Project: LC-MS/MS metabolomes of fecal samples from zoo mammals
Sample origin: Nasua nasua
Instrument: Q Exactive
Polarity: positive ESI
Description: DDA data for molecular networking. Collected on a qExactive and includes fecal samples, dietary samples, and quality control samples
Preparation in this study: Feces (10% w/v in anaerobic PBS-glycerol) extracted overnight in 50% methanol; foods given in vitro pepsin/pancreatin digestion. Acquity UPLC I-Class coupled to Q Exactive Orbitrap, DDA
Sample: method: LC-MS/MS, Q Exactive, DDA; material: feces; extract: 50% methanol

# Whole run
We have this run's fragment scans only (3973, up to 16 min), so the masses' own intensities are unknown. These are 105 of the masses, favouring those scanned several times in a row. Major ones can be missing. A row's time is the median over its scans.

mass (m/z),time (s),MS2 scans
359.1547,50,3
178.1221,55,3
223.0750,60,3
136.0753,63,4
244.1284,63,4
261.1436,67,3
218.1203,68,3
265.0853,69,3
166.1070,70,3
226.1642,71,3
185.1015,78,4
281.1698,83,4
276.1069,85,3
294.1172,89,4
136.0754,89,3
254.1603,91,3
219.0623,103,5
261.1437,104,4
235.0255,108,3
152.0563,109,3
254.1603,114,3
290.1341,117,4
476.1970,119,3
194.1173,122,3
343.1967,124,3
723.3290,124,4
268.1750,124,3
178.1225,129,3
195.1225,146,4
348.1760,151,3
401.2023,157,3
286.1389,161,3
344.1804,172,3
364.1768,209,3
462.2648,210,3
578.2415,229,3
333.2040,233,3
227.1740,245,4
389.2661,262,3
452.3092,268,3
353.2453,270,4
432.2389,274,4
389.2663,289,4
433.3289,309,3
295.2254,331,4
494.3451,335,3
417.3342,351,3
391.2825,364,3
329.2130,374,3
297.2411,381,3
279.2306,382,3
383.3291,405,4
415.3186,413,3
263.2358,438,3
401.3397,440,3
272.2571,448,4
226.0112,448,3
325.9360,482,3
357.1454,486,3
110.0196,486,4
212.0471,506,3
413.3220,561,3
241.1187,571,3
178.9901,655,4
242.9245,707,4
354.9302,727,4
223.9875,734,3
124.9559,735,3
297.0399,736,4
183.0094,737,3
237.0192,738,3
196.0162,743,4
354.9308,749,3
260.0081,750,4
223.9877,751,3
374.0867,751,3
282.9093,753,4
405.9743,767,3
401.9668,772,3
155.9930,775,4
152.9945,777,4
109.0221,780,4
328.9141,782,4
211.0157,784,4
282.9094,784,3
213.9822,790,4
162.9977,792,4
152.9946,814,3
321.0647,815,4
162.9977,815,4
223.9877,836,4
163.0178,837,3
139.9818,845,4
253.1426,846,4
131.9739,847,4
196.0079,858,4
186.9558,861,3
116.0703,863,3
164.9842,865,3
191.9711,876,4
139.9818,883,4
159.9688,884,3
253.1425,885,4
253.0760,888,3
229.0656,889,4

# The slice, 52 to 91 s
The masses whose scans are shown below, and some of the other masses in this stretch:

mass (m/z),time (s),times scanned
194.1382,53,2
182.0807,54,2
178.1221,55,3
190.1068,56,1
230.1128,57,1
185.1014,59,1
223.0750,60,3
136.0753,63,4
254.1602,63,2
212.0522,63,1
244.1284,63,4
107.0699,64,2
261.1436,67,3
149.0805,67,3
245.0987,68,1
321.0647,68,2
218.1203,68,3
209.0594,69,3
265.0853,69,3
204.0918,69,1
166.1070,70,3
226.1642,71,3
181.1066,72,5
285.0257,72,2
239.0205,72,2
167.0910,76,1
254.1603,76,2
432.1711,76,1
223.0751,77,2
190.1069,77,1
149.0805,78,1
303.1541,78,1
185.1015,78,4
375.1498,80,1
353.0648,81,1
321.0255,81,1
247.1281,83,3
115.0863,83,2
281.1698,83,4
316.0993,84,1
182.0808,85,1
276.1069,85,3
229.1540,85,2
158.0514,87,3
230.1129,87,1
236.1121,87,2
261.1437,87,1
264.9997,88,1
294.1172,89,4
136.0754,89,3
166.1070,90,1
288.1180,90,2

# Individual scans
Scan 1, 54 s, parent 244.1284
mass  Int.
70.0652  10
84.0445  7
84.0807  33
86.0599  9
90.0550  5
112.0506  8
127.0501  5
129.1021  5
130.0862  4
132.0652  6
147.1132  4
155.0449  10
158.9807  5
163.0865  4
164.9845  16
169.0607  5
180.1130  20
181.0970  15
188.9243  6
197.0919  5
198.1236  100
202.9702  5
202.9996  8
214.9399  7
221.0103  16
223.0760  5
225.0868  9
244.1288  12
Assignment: Tentative composition C10H18N3O4+.
Peak assignments:
- 244.1288 = C10H18N3O4+ (precursor)
- 198.1236 = C9H16N3O2+ (CH2O2 lost)
- 197.0919 = C9H13N2O3+ (CH5NO lost)
- 181.0970 = C9H13N2O2+ (CH5NO2 lost)
- 180.1130 = C9H14N3O+ (CH2O2 + H2O lost)
- 169.0607 = C7H9N2O3+ (C3H9NO lost)
- 163.0865 = C9H11N2O+
- 155.0449 = C6H7N2O3+ (C4H11NO lost)
- 147.1132 = C6H15N2O2+ (C4H3NO2 lost)
- 132.0652 = C5H10NO3+ (C5H8N2O lost)
- 129.1021 = C6H13N2O+ (C4H5NO3 lost)
- 127.0501 = C5H7N2O2+ (C5H11NO2 lost)
- 112.0506 = C4H6N3O+ (C6H12O3 lost)
- 90.0550 = C3H8NO2+ (C7H10N2O2 lost)
- 86.0599 = C4H8NO+ (C6H10N2O3 lost)
- 84.0807 = C5H10N+ (C5H8N2O4 lost)
- 84.0445 = C4H6NO+ (C6H12N2O3 lost)
- 70.0652 = C4H8N+ (C6H10N2O4 lost)

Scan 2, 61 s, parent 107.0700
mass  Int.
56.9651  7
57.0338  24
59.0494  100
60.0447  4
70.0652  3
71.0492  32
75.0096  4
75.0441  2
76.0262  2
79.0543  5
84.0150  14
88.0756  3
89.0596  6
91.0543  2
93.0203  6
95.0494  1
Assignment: Ion C4H11O3+, likely [M+H]+ of C4H10O3; structure open. Class: Organooxygen compounds.
Peak assignments:
- 89.0596 = C4H9O2+ (H2O lost)
- 71.0492 = C4H7O+ (2 H2O lost)
- 59.0494 = C3H7O+ (CH4O2 lost)
- 57.0338 = C3H5O+
Possible structures for C4H10O3 [M+H]+ (probability):
- 1-Deoxy-threitol, CC(O)C(O)CO: 0.44
- 1,2,4-Butanetriol, OCCC(O)CO: 0.07
- 2-(hydroxymethyl)propane-1,3-diol, OCC(CO)CO: 0.03
- something else: 0.46

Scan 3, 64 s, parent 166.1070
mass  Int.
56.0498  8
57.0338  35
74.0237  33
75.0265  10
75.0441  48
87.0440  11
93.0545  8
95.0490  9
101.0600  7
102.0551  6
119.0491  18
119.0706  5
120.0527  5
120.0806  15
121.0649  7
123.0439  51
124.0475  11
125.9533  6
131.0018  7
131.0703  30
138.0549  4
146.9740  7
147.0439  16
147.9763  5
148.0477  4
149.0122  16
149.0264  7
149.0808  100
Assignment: Composition C6H16NO4+; not identified further.
Peak assignments:
- 149.0808 = C6H13O4+ (NH3 lost)
- 131.0703 = C6H11O3+ (H2O + NH3 lost)
- 119.0706 = C5H11O3+ (CH5NO lost)
- 101.0600 = C5H9O2+
- 95.0490 = C6H7O+
- 93.0545 = C3H9O3+ (C3H7NO lost)
- 87.0440 = C4H7O2+
- 75.0441 = C3H7O2+ (C3H9NO2 lost)
- 57.0338 = C3H5O+

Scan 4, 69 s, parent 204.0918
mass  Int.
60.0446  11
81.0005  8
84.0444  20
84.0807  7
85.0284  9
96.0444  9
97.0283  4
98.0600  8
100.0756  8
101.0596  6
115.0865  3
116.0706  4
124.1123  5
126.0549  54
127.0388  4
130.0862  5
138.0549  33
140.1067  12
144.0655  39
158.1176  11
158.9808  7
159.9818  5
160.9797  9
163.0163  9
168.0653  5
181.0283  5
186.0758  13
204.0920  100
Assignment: By mass alone: 158.1176 C8H16NO2+, 130.0862 C6H12NO2+, 124.1123 C8H14N+, 115.0865 C5H11N2O+, 96.0444 C5H6NO+, 84.0444 C4H6NO+, 60.0446 C2H6NO+. No formula scored well. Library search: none.

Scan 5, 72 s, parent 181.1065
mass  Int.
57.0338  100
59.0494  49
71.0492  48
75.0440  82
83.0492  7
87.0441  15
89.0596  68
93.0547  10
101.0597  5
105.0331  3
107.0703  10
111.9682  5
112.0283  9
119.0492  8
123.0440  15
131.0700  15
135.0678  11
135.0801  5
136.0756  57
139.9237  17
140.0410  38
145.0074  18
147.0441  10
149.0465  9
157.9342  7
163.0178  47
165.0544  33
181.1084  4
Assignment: Ion C7H17O5+, likely [M+H]+ of C7H16O5; structure open.
Peak assignments:
- 181.1084 = C7H17O5+ (precursor)
- 131.0700 = C6H11O3+
- 107.0703 = C4H11O3+ (C3H6O2 lost)
- 101.0597 = C5H9O2+
- 93.0547 = C3H9O3+ (C4H8O2 lost)
- 89.0596 = C4H9O2+ (C3H8O3 lost)
- 87.0441 = C4H7O2+
- 83.0492 = C5H7O+
- 75.0440 = C3H7O2+ (C4H10O3 lost)
- 71.0492 = C4H7O+
- 59.0494 = C3H7O+ (C4H10O4 lost)
- 57.0338 = C3H5O+
Possible structures for C7H16O5 [M+H]+ (probability):
- 3-(2-hydroxy-3-methoxypropoxy)propane-1,2-diol, COCC(O)COCC(O)CO: 0.11
- 3-[(2S)-3-hydroxy-2-methoxypropoxy]propane-1,2-diol, COC(CO)COCC(O)CO: 0.08
- COCC(CO)OC(CO)CO (in silico): 0.03
- something else: 0.78

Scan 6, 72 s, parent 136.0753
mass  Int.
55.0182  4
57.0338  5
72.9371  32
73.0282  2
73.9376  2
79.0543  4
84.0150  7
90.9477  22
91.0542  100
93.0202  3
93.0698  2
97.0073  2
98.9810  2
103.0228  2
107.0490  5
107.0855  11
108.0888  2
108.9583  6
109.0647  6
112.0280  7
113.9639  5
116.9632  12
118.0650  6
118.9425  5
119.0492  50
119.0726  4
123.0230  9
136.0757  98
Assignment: Composition C8H10NO+; not identified further.
Peak assignments:
- 136.0757 = C8H10NO+ (precursor)
- 119.0492 = C8H7O+ (NH3 lost)
- 118.0650 = C8H8N+ (H2O lost)
- 109.0647 = C7H9O+ (HCN lost)
- 107.0490 = C7H7O+ (CH3N lost)
- 91.0542 = C7H7+ (CH3NO lost)
- 79.0543 = C6H7+ (C2H3NO lost)
- 57.0338 = C3H5O+ (C5H5N lost)
- 55.0182 = C3H3O+ (C5H7N lost)

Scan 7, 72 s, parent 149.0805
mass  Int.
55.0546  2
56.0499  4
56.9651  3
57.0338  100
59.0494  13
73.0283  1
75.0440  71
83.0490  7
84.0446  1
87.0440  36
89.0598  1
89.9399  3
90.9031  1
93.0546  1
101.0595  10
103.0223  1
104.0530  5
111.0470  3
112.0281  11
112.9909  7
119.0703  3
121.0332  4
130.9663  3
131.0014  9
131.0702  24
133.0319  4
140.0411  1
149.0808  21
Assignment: Composition C6H13O4+; not identified further.
Peak assignments:
- 149.0808 = C6H13O4+ (precursor)
- 131.0702 = C6H11O3+ (H2O lost)
- 101.0595 = C5H9O2+ (CH4O2 lost)
- 87.0440 = C4H7O2+ (C2H6O2 lost)
- 83.0490 = C5H7O+
- 75.0440 = C3H7O2+ (C3H6O2 lost)
- 59.0494 = C3H7O+ (C3H6O3 lost)
- 57.0338 = C3H5O+ (C3H8O3 lost)

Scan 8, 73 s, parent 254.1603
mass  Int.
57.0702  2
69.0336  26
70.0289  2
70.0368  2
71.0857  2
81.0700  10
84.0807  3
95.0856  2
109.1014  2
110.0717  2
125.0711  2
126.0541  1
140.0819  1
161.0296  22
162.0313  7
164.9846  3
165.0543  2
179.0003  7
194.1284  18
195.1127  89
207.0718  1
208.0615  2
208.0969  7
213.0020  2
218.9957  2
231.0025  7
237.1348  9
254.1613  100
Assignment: Ion C11H20N5O2+, likely [M+H]+ of C11H19N5O2; structure open.
Peak assignments:
- 254.1613 = C11H20N5O2+ (precursor)
- 237.1348 = C11H17N4O2+ (NH3 lost)
- 195.1127 = C10H15N2O2+ (CH5N3 lost)
- 194.1284 = C10H16N3O+ (CH4N2O lost)
- 81.0700 = C6H9+ (C5H11N5O2 lost)
- 69.0336 = C4H5O+ (C7H15N5O lost)
Possible structures for C11H19N5O2 [M+H]+ (probability):
- Verpacamide A, NC(N)=NCCCC1NC(=O)C2CCCN2C1=O: 0.48
- something else: 0.52

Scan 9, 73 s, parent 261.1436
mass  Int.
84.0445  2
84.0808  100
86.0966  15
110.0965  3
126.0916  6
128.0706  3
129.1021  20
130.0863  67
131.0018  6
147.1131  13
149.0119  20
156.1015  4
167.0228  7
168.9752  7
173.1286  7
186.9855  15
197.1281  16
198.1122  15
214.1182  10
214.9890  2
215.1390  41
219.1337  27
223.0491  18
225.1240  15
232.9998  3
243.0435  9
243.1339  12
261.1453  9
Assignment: Ion C11H21N2O5+, likely [M+H]+ of C11H20N2O5; structure open. Class: Carboxylic acids and derivatives.
Peak assignments:
- 261.1453 = C11H21N2O5+ (precursor)
- 243.1339 = C11H19N2O4+ (H2O lost)
- 225.1240 = C11H17N2O3+ (2 H2O lost)
- 219.1337 = C9H19N2O4+ (C2H2O lost)
- 215.1390 = C10H19N2O3+ (CH2O2 lost)
- 198.1122 = C10H16NO3+ (CH5NO2 lost)
- 197.1281 = C10H17N2O2+ (CH2O2 + H2O lost)
- 173.1286 = C8H17N2O2+ (C3H4O3 lost)
- 156.1015 = C8H14NO2+ (C3H7NO3 lost)
- 147.1131 = C6H15N2O2+ (C5H6O3 lost)
- 130.0863 = C6H12NO2+ (C5H9NO3 lost)
- 129.1021 = C6H13N2O+ (C5H8O4 lost)
- 126.0916 = C7H12NO+ (C4H9NO4 lost)
- 86.0966 = C5H12N+ (C6H9NO5 lost)
- 84.0808 = C5H10N+ (C6H11NO5 lost)
Possible structures for C11H20N2O5 [M+H]+ (probability):
- 6-amino-2-(4-carboxybutanoylamino)hexanoic acid, NCCCCC(NC(=O)CCCC(=O)O)C(=O)O: 0.19
- 2-amino-6-(4-carboxybutanoylamino)hexanoic acid, NC(CCCCNC(=O)CCCC(=O)O)C(=O)O: 0.06
- something else: 0.75

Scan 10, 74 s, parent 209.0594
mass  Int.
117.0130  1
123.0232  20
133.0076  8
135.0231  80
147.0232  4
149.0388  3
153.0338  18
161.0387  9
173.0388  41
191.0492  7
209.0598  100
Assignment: Level 4: C14H9O2+.

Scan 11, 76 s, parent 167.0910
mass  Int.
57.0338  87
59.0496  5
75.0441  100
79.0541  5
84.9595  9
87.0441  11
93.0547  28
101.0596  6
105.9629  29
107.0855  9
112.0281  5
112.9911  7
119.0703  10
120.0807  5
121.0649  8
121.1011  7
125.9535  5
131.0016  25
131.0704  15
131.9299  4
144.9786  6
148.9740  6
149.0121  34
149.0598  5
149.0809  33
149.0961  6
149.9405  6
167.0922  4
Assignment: Ion C6H15O5+, likely [M+H]+ of C6H14O5; structure open.
Peak assignments:
- 167.0922 = C6H15O5+ (precursor)
- 149.0809 = C6H13O4+ (H2O lost)
- 131.0704 = C6H11O3+ (2 H2O lost)
- 119.0703 = C5H11O3+ (CH4O2 lost)
- 101.0596 = C5H9O2+
- 93.0547 = C3H9O3+ (C3H6O2 lost)
- 87.0441 = C4H7O2+
- 75.0441 = C3H7O2+ (C3H8O3 lost)
- 59.0496 = C3H7O+ (C3H8O4 lost)
- 57.0338 = C3H5O+
Possible structures for C6H14O5 [M+H]+ (probability):
- Diglycerol, OCC(O)COCC(O)CO: 0.48
- something else: 0.52

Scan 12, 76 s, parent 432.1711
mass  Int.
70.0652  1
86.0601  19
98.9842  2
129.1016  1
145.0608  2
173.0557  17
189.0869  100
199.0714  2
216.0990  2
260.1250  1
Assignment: Ion C16H26N5O9+, likely [M+H]+ of C16H25N5O9; structure open.
Peak assignments:
- 189.0869 = C7H13N2O4+
- 173.0557 = C6H9N2O4+
- 86.0601 = C4H8NO+

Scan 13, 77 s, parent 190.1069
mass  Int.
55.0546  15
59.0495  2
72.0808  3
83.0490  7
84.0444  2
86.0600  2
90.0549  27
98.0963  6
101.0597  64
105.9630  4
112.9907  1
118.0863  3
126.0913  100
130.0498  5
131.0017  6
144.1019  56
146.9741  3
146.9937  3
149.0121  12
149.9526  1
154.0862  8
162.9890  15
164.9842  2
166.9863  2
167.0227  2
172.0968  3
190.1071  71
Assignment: Composition C8H16NO4+; not identified further. Class: Carboxylic acids and derivatives.
Peak assignments:
- 190.1071 = C8H16NO4+ (precursor)
- 154.0862 = C8H12NO2+ (2 H2O lost)
- 144.1019 = C7H14NO2+ (CH2O2 lost)
- 130.0498 = C5H8NO3+ (C3H8O lost)
- 126.0913 = C7H12NO+ (CH2O2 + H2O lost)
- 101.0597 = C5H9O2+ (C3H7NO2 lost)
- 98.0963 = C6H12N+ (C2H4O4 lost)
- 90.0549 = C3H8NO2+ (C5H8O2 lost)
- 83.0490 = C5H7O+ (C3H9NO3 lost)
- 55.0546 = C4H7+ (C4H9NO4 lost)

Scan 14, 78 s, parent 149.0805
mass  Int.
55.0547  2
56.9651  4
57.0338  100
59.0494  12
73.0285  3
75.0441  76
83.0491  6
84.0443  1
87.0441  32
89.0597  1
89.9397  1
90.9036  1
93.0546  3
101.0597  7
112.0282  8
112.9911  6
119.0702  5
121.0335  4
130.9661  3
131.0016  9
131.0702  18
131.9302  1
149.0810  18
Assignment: Level 3: related to the [M+H]+ ion of Ethylene glycol diglycidyl ether, C(COCC1CO1)OCC1CO1, with -C2H2 (-26.0157 Da). Likely C6H12O4, observed as [M+H]+. Likely change: C2H2 fewer. The link is tentative.
Peak assignments:
- 149.0810 = C6H13O4+ (precursor)
- 131.0702 = C6H11O3+ (H2O lost)
- 119.0702 = C5H11O3+ (CH2O lost)
- 101.0597 = C5H9O2+ (CH4O2 lost)
- 93.0546 = C3H9O3+ (C3H4O lost)
- 89.0597 = C4H9O2+ (C2H4O2 lost)
- 87.0441 = C4H7O2+ (C2H6O2 lost)
- 83.0491 = C5H7O+
- 75.0441 = C3H7O2+ (C3H6O2 lost)
- 73.0285 = C3H5O2+ (C3H8O2 lost)
- 59.0494 = C3H7O+ (C3H6O3 lost)
- 57.0338 = C3H5O+ (C3H8O3 lost)
- 55.0547 = C4H7+ (C2H6O4 lost)

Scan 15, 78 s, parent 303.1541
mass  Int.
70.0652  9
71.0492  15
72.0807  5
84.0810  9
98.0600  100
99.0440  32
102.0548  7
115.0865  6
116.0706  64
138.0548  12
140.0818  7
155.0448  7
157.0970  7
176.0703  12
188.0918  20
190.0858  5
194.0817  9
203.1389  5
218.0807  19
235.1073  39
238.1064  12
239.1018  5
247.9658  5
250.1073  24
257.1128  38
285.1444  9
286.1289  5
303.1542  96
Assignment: [M+H]+ of C13H22N2O6; best candidate, uncertain: Mycosporine glutaminol, COC1=C(NC(CO)CCC(N)=O)CC(O)(CO)CC1=O. Class: Carboxylic acids and derivatives.
Peak assignments:
- 303.1542 = C13H23N2O6+ (precursor)
- 286.1289 = C13H20NO6+ (NH3 lost)
- 285.1444 = C13H21N2O5+ (H2O lost)
- 257.1128 = C11H17N2O5+ (C2H6O lost)
- 250.1073 = C13H16NO4+ (2 H2O + NH3 lost)
- 239.1018 = C11H15N2O4+
- 238.1064 = C12H16NO4+
- 235.1073 = C12H15N2O3+
- 218.0807 = C12H12NO3+
- 203.1389 = C9H19N2O3+ (C4H4O3 lost)
- 194.0817 = C10H12NO3+
- 190.0858 = C11H12NO2+
- 188.0918 = C8H14NO4+ (C5H9NO2 lost)
- 176.0703 = C10H10NO2+
- 157.0970 = C7H13N2O2+ (C6H10O4 lost)
- 155.0448 = C6H7N2O3+ (C7H16O3 lost)
- 138.0548 = C7H8NO2+ (C6H15NO4 lost)
- 116.0706 = C5H10NO2+ (C8H13NO4 lost)
- 115.0865 = C5H11N2O+ (C8H12O5 lost)
- 102.0548 = C4H8NO2+
- 99.0440 = C5H7O2+
- 98.0600 = C5H8NO+
- 84.0810 = C5H10N+
- 72.0807 = C4H10N+
- 71.0492 = C4H7O+
- 70.0652 = C4H8N+
Possible structures for C13H22N2O6 [M+H]+ (probability):
- Mycosporine glutaminol, COC1=C(NC(CO)CCC(N)=O)CC(O)(CO)CC1=O: 0.61
- Mycosporine-ornithine, COC1=C(NCCCC(N)C(=O)O)CC(O)(CO)CC1=O: 0.07
- something else: 0.32

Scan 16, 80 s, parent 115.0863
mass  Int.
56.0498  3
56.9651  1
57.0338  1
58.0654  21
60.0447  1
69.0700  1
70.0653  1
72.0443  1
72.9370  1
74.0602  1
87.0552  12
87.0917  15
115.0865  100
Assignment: Ion C5H11N2O+, likely [M+H]+ of C5H10N2O; structure open.
Peak assignments:
- 115.0865 = C5H11N2O+ (precursor)
- 87.0917 = C4H11N2+ (CO lost)
- 87.0552 = C3H7N2O+ (C2H4 lost)
- 74.0602 = C3H8NO+ (C2H3N lost)
- 72.0443 = C3H6NO+ (C2H5N lost)
- 70.0653 = C4H8N+ (CH3NO lost)
- 60.0447 = C2H6NO+ (C3H5N lost)
- 58.0654 = C3H8N+ (C2H3NO lost)
- 57.0338 = C3H5O+ (C2H6N2 lost)
- 56.0498 = C3H6N+ (C2H5NO lost)
Possible structures for C5H10N2O [M+H]+ (probability):
- 1,3-Dimethyl-2-imidazolidinone, CN1CCN(C)C1=O: 0.39
- 1-methylpiperazin-2-one, CN1CCNCC1=O: 0.04
- something else: 0.57

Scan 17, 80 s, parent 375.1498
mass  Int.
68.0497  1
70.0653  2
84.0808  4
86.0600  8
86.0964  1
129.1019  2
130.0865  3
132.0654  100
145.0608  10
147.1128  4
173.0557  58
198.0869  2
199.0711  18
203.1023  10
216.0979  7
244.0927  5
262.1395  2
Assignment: Ion C14H23N4O8+, likely [M+H]+ of C14H22N4O8; structure open.
Peak assignments:
- 244.0927 = C9H14N3O5+ (C5H9NO3 lost)
- 216.0979 = C8H14N3O4+ (C6H9NO4 lost)
- 203.1023 = C8H15N2O4+ (C6H8N2O4 lost)
- 199.0711 = C8H11N2O4+ (C6H12N2O4 lost)
- 173.0557 = C6H9N2O4+
- 145.0608 = C5H9N2O3+
- 132.0654 = C5H10NO3+
- 86.0600 = C4H8NO+

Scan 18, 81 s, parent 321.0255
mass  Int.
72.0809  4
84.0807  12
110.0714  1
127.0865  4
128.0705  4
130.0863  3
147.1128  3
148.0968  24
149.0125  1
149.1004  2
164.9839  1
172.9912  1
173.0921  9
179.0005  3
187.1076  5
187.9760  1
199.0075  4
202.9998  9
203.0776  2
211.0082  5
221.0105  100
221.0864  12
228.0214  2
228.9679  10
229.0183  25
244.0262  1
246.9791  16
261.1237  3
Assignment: By mass alone: 84.0807 C5H10N+. No formula scored well. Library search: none.

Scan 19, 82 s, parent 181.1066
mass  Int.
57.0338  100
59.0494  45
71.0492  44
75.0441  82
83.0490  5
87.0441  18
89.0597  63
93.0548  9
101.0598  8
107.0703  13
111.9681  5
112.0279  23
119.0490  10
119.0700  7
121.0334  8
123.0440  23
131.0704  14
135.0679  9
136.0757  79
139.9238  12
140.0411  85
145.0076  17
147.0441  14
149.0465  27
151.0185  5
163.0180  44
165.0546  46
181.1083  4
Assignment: Ion C7H17O5+, likely [M+H]+ of C7H16O5; structure open.
Peak assignments:
- 181.1083 = C7H17O5+ (precursor)
- 131.0704 = C6H11O3+
- 119.0700 = C5H11O3+ (C2H6O2 lost)
- 107.0703 = C4H11O3+ (C3H6O2 lost)
- 101.0598 = C5H9O2+
- 93.0548 = C3H9O3+ (C4H8O2 lost)
- 89.0597 = C4H9O2+ (C3H8O3 lost)
- 87.0441 = C4H7O2+
- 83.0490 = C5H7O+
- 75.0441 = C3H7O2+ (C4H10O3 lost)
- 71.0492 = C4H7O+
- 59.0494 = C3H7O+ (C4H10O4 lost)
- 57.0338 = C3H5O+
Possible structures for C7H16O5 [M+H]+ (probability):
- 3-(2-hydroxy-3-methoxypropoxy)propane-1,2-diol, COCC(O)COCC(O)CO: 0.11
- 3-[(2S)-3-hydroxy-2-methoxypropoxy]propane-1,2-diol, COC(CO)COCC(O)CO: 0.08
- COCC(CO)OC(CO)CO (in silico): 0.03
- something else: 0.78

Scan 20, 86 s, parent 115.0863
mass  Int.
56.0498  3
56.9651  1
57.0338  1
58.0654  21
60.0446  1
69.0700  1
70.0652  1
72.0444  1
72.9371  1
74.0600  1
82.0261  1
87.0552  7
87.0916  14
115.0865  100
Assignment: Ion C5H11N2O+, likely [M+H]+ of C5H10N2O; structure open.
Peak assignments:
- 115.0865 = C5H11N2O+ (precursor)
- 87.0916 = C4H11N2+ (CO lost)
- 87.0552 = C3H7N2O+ (C2H4 lost)
- 58.0654 = C3H8N+ (C2H3NO lost)
- 56.0498 = C3H6N+ (C2H5NO lost)
Possible structures for C5H10N2O [M+H]+ (probability):
- 1,3-Dimethyl-2-imidazolidinone, CN1CCN(C)C1=O: 0.39
- 1-methylpiperazin-2-one, CN1CCNCC1=O: 0.04
- something else: 0.57

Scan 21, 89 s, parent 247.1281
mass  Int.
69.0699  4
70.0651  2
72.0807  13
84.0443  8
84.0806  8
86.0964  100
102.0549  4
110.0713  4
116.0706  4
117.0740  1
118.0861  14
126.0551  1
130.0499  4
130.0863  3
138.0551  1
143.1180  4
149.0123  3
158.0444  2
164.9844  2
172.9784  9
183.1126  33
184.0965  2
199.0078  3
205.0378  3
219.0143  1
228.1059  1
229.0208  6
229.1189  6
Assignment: Ion C10H19N2O5+, likely [M+H]+ of C10H18N2O5; structure open. Class: Carboxylic acids and derivatives.
Peak assignments:
- 229.1189 = C10H17N2O4+ (H2O lost)
- 183.1126 = C9H15N2O2+ (CH2O2 + H2O lost)
- 143.1180 = C7H15N2O+ (C3H4O4 lost)
- 118.0861 = C5H12NO2+ (C5H7NO3 lost)
- 86.0964 = C5H12N+ (C5H7NO5 lost)
- 84.0806 = C5H10N+ (C5H9NO5 lost)
- 84.0443 = C4H6NO+ (C6H13NO4 lost)
- 72.0807 = C4H10N+ (C6H9NO5 lost)
Possible structures for C10H18N2O5 [M+H]+ (probability):
- Ile-Asp, CCC(C)C(N)C(=O)NC(CC(=O)O)C(=O)O: 0.14
- Leu-Asp, CC(C)CC(N)C(=O)NC(CC(=O)O)C(=O)O: 0.12
- Asp-Ile, CCC(C)C(NC(=O)C(N)CC(=O)O)C(=O)O: 0.03
- something else: 0.71

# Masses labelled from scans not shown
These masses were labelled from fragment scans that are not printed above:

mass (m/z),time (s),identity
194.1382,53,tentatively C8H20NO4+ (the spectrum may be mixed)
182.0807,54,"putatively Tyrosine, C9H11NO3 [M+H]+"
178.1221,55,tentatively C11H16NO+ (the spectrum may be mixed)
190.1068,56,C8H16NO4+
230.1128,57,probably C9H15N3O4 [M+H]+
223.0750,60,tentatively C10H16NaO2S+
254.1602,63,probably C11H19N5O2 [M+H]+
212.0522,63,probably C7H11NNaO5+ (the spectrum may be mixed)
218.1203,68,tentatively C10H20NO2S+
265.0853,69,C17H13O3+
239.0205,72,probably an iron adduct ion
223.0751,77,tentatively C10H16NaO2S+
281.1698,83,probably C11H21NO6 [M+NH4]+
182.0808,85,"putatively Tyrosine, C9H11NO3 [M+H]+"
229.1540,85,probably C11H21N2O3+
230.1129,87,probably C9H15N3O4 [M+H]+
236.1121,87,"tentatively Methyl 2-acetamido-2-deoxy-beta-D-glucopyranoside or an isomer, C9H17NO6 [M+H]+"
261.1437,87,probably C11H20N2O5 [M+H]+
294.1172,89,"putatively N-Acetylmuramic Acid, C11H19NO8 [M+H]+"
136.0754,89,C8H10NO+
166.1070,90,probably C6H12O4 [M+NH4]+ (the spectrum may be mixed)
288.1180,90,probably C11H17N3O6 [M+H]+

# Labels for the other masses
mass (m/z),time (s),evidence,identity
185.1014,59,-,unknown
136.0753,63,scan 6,C8H10NO+
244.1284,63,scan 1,tentatively C10H18N3O4+
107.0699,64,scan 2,probably C4H10O3 [M+H]+
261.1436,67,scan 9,probably C11H20N2O5 [M+H]+
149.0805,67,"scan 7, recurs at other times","C6H13O4+ (perhaps background, or a peak's tail)"
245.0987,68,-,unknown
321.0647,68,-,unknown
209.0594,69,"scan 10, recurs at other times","C14H9O2+ (perhaps background, or a peak's tail)"
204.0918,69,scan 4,unknown
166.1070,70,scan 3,C6H16NO4+
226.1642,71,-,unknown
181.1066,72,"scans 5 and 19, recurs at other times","probably C7H16O5 [M+H]+ (perhaps background, or a peak's tail)"
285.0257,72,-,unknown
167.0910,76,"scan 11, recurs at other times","probably C6H14O5 [M+H]+ (perhaps background, or a peak's tail)"
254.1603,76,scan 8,probably C11H19N5O2 [M+H]+
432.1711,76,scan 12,probably C16H25N5O9 [M+H]+
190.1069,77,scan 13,C8H16NO4+
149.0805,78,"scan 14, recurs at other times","probably C6H12O4 [M+H]+ (perhaps background, or a peak's tail)"
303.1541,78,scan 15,"tentatively Mycosporine glutaminol, C13H22N2O6 [M+H]+"
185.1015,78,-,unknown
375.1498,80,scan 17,probably C14H22N4O8 [M+H]+
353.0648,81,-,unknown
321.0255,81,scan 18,unknown
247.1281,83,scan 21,probably C10H18N2O5 [M+H]+
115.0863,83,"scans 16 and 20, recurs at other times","probably C5H10N2O [M+H]+ (perhaps background, or a peak's tail)"
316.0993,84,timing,probably [M+Na]+ of the molecule that gives 294.1172 (putatively N-Acetylmuramic Acid)
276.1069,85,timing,probably [M+H-H2O]+ of the molecule that gives 294.1172 (putatively N-Acetylmuramic Acid)
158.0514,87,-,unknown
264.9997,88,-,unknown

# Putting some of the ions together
- At 89 s, 3 masses probably come from one molecule, putatively N-Acetylmuramic Acid (C11H19NO8): 294.1172 [M+H]+, 316.0993 [M+Na]+ and 276.1069 [M+H-H2O]+.